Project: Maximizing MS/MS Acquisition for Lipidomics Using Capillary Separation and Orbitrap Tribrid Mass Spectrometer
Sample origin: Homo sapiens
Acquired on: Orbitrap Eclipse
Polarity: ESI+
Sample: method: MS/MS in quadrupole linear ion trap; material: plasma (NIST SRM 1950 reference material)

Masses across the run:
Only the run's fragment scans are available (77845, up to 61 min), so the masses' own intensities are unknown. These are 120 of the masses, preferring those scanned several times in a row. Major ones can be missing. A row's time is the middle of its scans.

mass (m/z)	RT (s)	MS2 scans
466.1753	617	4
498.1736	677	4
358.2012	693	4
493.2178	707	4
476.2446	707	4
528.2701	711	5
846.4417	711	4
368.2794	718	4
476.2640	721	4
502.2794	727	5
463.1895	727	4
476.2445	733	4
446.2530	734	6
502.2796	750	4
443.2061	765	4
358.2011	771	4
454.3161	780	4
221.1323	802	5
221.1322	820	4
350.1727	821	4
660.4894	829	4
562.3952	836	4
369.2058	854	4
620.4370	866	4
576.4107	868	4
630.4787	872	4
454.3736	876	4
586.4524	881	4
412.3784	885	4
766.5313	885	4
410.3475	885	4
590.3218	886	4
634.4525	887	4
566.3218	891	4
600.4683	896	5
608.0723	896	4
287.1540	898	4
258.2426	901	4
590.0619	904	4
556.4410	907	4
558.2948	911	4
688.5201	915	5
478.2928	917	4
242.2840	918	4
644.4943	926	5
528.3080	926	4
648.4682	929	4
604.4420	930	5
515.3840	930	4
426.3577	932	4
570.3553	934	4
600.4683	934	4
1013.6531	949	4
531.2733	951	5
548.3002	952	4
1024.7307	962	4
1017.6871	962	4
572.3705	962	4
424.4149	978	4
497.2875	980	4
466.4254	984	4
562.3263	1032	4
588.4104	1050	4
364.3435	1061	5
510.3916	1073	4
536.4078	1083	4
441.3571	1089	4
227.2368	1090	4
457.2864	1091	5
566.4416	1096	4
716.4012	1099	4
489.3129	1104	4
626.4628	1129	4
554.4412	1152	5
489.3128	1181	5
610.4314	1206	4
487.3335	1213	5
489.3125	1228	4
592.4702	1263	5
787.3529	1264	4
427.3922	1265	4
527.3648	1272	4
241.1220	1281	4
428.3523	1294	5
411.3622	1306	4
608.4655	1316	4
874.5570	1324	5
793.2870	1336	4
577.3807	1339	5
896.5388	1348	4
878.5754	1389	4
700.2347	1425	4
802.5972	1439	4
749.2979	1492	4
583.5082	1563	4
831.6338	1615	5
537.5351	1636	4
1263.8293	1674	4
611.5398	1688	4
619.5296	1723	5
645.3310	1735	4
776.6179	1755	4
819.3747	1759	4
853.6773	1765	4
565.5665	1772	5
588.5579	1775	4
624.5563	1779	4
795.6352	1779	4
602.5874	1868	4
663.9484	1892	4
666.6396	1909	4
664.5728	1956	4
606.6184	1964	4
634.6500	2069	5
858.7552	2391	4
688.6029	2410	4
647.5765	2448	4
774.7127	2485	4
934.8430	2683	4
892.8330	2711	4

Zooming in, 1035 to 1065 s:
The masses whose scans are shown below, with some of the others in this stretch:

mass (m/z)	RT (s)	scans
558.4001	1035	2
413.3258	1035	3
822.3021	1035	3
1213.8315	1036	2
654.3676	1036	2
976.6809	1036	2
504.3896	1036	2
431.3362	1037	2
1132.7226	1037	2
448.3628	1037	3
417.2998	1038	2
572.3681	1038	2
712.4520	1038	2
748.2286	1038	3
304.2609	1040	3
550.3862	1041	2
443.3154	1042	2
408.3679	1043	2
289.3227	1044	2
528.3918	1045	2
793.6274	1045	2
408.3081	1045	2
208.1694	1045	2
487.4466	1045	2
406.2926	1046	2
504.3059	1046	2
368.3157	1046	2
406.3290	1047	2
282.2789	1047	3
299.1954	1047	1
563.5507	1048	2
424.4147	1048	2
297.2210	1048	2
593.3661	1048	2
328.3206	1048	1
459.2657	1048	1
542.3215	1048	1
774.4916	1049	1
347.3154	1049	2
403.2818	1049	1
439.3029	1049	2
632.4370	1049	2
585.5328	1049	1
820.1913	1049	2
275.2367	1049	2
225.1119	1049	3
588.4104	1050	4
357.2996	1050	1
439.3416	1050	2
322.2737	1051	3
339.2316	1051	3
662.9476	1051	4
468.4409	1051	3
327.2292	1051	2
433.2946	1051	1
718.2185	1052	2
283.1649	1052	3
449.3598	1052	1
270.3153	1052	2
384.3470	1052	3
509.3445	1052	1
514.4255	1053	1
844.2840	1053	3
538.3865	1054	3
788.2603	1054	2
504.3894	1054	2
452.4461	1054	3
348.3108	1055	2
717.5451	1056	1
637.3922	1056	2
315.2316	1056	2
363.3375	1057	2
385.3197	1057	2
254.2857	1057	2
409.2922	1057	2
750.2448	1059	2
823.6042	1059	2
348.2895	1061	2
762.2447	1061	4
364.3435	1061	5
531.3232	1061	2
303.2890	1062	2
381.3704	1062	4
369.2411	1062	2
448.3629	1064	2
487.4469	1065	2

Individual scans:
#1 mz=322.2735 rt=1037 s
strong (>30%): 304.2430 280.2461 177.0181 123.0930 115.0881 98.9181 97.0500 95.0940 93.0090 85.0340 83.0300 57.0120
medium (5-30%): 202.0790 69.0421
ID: Best ion formula, uncertain: C20H36NO2+.

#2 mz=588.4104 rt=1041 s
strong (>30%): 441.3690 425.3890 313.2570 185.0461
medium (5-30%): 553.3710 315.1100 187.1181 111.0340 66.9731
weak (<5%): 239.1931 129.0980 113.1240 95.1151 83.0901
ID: Best ion formula, uncertain: C31H58NO9+. This ion alone may not settle the call.

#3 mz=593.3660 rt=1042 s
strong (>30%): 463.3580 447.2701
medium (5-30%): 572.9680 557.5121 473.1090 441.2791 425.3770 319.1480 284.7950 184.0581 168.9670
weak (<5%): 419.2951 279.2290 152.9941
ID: Best ion formula, uncertain: C31H54NaO9+. This scan alone may not settle the call.

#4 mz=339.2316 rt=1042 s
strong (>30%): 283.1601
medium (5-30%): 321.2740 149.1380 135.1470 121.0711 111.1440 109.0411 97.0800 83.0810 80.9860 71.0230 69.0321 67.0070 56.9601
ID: Best ion formula, uncertain: C23H31O2+. This scan alone may not settle the call. Much of the strong signal is not assigned to this ion.

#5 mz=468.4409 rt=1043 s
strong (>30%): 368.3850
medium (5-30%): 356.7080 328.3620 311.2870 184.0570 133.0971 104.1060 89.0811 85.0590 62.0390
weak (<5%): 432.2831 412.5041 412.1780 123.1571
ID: The ion is C29H58NO3+. This scan alone may not settle the call.

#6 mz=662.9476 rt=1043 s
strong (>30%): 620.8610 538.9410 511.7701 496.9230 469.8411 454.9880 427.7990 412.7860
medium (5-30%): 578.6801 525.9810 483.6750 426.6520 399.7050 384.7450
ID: Reads as inorganic or metal-containing ion.

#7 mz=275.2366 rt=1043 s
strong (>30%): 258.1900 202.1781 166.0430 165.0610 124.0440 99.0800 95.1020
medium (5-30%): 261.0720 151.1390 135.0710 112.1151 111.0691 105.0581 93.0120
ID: Unknown.

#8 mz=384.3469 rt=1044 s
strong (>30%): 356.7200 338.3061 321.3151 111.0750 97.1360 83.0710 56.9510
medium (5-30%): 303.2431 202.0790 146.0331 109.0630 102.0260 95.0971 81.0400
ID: Best ion formula, uncertain: C23H46NO3+. Much of the strong signal is not assigned to this ion.

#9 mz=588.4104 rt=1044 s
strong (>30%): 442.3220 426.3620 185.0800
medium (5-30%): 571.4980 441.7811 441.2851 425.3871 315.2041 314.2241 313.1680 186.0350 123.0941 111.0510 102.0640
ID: Best ion formula, uncertain: C31H58NO9+. This ion alone may not settle the call.

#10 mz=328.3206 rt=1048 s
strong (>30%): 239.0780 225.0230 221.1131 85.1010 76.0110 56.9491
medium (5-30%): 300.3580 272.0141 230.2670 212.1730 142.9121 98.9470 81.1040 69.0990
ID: Not annotated.

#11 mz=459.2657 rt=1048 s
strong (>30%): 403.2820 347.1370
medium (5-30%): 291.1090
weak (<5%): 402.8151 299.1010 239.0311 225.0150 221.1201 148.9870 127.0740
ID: Reads as siloxane background ion. This scan alone may not settle the call.

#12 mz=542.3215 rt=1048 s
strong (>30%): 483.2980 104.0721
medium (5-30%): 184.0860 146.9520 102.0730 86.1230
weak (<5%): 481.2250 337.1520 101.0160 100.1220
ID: Best ion formula, uncertain: C26H50NNaO7P+. This ion alone may not settle the call. Much of the strong signal is not assigned to this ion.

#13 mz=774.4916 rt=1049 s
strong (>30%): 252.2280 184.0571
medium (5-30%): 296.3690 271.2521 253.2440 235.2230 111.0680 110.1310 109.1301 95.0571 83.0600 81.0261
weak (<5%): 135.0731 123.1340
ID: Best ion formula, uncertain: C40H73NO11P+. This scan alone may not settle the call.

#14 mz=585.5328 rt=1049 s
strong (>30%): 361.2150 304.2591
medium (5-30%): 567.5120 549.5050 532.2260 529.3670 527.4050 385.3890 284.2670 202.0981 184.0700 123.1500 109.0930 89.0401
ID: The ion is C36H70N2NaO2+. This ion alone may not settle the call.
Annotated peaks:
- 304.2591 C18H35NNaO+

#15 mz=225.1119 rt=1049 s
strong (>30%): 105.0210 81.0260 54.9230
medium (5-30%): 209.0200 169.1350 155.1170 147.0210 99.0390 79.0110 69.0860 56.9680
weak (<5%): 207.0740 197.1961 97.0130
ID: The ion is C12H17O4+. This scan alone may not settle the call.

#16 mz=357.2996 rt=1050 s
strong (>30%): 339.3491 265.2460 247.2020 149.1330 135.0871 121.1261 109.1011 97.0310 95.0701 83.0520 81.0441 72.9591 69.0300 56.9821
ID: Best ion formula, uncertain: C21H41O4+. Much of the strong signal is not assigned to this ion.

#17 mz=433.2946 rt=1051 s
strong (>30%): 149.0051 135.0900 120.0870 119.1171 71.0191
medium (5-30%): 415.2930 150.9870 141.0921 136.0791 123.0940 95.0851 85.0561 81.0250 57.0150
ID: No confident match or formula.

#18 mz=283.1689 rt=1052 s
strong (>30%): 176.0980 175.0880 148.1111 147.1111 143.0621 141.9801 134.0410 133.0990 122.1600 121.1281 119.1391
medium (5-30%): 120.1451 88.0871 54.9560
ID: The ion is C19H23O2+. This scan alone may not settle the call. Much of the strong signal is not assigned to this ion.

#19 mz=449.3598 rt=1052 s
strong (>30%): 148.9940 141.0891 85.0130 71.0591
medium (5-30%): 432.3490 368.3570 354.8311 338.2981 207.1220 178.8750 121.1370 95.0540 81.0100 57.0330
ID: Best ion formula, uncertain: C26H50NaO4+. This ion alone may not settle the call. Much of the strong signal is not assigned to this ion.

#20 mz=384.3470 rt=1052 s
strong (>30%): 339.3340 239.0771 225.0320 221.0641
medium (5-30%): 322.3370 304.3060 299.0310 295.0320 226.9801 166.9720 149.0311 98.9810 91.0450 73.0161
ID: Best ion formula, uncertain: C23H46NO3+. Much of the strong signal is not assigned to this ion.

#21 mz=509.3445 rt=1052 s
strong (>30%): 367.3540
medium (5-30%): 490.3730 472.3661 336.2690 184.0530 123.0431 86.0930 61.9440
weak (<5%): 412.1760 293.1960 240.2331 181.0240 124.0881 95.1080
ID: Best ion formula, uncertain: C27H50NaO7+. This ion alone may not settle the call.

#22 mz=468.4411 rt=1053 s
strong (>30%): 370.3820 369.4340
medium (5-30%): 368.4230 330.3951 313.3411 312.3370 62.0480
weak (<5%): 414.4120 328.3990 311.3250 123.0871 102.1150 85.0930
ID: The ion is C29H58NO3+. This scan alone may not settle the call.

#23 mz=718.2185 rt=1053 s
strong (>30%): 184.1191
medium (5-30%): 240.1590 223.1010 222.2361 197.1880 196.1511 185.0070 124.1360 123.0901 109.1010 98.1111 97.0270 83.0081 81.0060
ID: Unassigned.

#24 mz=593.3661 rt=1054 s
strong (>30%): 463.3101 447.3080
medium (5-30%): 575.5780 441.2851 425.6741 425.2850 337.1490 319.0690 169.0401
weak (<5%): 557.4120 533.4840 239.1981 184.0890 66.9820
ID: Best ion formula, uncertain: C31H54NaO9+. This scan alone may not settle the call.
Annotated peaks:
- 441.2851 C24H41O7+
- 425.2850 C22H42NaO6+
- 337.1490 C14H25O9+
- 239.1981 C13H28NaO2+

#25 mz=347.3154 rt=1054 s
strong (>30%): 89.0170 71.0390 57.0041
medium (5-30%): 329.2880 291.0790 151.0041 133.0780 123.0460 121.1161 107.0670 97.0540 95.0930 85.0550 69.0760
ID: The ion is C20H43O4+. This scan alone may not settle the call. Much of the strong signal is not assigned to this ion.

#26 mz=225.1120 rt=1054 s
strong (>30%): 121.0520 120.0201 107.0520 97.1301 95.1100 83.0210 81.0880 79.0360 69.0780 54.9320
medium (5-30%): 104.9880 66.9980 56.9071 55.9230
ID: The ion is C12H17O4+. This scan alone may not settle the call. Much of the strong signal is not assigned to this ion.

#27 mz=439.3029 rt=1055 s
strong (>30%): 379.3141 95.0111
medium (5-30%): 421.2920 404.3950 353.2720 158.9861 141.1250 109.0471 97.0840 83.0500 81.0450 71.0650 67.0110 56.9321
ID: Losses from the precursor: H2O to 421.2920.

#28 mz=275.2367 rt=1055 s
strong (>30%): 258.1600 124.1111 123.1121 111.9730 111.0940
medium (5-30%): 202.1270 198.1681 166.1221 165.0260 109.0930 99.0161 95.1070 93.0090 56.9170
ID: No annotation.

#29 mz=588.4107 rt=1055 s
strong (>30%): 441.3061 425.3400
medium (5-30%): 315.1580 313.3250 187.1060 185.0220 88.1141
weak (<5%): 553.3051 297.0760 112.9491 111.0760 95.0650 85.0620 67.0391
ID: Best ion formula, uncertain: C31H58NO9+. This ion alone may not settle the call.
Annotated peaks:
- 441.3061 C21H45O9+
- 425.3400 C29H45O2+
- 315.1580 C19H23O4+

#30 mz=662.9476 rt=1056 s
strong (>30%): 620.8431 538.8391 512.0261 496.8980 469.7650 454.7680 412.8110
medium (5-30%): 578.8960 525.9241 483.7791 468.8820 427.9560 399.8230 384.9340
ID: Reads as inorganic or metal-containing ion.

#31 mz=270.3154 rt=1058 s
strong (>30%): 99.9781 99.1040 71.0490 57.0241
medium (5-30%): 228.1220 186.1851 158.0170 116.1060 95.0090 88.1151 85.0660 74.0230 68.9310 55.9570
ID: Best ion formula, uncertain: C18H40N+.

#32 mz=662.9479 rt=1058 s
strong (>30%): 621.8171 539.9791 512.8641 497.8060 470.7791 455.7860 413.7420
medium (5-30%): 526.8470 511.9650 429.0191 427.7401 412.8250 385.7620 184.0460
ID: Reads as inorganic or metal-containing ion.

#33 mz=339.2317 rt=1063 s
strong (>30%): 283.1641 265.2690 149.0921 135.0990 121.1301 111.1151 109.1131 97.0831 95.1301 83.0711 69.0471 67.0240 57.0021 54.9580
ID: No confident match or formula.

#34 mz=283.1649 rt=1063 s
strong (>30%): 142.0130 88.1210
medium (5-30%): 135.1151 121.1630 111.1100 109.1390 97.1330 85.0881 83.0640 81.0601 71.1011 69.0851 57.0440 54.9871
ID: No confident match or formula.

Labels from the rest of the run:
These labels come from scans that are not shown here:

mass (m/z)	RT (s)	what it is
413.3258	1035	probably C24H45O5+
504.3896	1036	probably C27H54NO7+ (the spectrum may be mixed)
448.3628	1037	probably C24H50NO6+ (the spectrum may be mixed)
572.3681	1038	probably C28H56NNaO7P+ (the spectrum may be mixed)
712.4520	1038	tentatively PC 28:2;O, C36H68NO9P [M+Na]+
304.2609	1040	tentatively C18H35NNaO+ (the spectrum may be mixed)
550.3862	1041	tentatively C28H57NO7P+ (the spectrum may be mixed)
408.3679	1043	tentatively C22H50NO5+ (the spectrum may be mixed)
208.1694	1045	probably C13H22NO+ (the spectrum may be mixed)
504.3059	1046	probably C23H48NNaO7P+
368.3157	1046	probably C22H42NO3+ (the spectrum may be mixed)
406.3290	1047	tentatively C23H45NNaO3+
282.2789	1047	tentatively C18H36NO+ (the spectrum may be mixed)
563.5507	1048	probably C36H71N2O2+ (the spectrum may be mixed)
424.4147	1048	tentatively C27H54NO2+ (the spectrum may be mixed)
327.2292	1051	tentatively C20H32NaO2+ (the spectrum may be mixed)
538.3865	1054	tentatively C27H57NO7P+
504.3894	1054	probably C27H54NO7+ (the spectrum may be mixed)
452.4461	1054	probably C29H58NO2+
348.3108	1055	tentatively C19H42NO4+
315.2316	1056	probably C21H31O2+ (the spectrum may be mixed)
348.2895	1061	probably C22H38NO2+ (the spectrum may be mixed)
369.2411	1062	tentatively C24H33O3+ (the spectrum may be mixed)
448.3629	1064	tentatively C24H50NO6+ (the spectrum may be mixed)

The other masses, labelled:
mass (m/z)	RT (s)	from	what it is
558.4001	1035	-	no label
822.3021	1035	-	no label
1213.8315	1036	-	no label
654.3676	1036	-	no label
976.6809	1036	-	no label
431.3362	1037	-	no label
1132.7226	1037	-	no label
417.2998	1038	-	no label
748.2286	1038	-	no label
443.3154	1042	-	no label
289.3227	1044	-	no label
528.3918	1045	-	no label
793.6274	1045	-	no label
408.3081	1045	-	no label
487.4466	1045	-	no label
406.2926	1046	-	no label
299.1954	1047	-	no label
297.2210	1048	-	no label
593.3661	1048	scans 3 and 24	tentatively C31H54NaO9+
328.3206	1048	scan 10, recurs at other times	no label (perhaps background, or a peak's tail)
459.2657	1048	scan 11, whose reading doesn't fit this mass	no label
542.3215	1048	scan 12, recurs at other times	tentatively C26H50NNaO7P+ (the spectrum may be mixed) (perhaps background, or a peak's tail)
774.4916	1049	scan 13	tentatively C40H73NO11P+
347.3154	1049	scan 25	probably C20H43O4+ (the spectrum may be mixed)
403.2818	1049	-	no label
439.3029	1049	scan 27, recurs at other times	no label (perhaps background, or a peak's tail)
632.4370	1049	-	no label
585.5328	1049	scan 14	probably C36H70N2NaO2+
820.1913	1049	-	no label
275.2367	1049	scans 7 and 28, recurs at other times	no label (perhaps background, or a peak's tail)
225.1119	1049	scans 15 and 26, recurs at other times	probably C12H17O4+ (perhaps background, or a peak's tail)
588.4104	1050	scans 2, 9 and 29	tentatively C31H58NO9+
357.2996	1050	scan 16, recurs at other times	tentatively C21H41O4+ (the spectrum may be mixed) (perhaps background, or a peak's tail)
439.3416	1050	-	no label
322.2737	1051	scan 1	tentatively C20H36NO2+
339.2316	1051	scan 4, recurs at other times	tentatively C23H31O2+ (the spectrum may be mixed) (perhaps background, or a peak's tail)
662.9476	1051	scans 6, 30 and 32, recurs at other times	probably an inorganic or metal-containing ion (perhaps background, or a peak's tail)
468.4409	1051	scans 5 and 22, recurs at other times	probably C29H58NO3+ (perhaps background, or a peak's tail)
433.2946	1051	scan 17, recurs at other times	no label (perhaps background, or a peak's tail)
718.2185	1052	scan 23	no label
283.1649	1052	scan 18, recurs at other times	probably C19H23O2+ (the spectrum may be mixed) (perhaps background, or a peak's tail)
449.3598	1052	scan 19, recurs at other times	tentatively C26H50NaO4+ (the spectrum may be mixed) (perhaps background, or a peak's tail)
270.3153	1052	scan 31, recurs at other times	tentatively C18H40N+ (perhaps background, or a peak's tail)
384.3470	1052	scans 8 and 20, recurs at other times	tentatively C23H46NO3+ (the spectrum may be mixed) (perhaps background, or a peak's tail)
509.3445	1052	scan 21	tentatively C27H50NaO7+
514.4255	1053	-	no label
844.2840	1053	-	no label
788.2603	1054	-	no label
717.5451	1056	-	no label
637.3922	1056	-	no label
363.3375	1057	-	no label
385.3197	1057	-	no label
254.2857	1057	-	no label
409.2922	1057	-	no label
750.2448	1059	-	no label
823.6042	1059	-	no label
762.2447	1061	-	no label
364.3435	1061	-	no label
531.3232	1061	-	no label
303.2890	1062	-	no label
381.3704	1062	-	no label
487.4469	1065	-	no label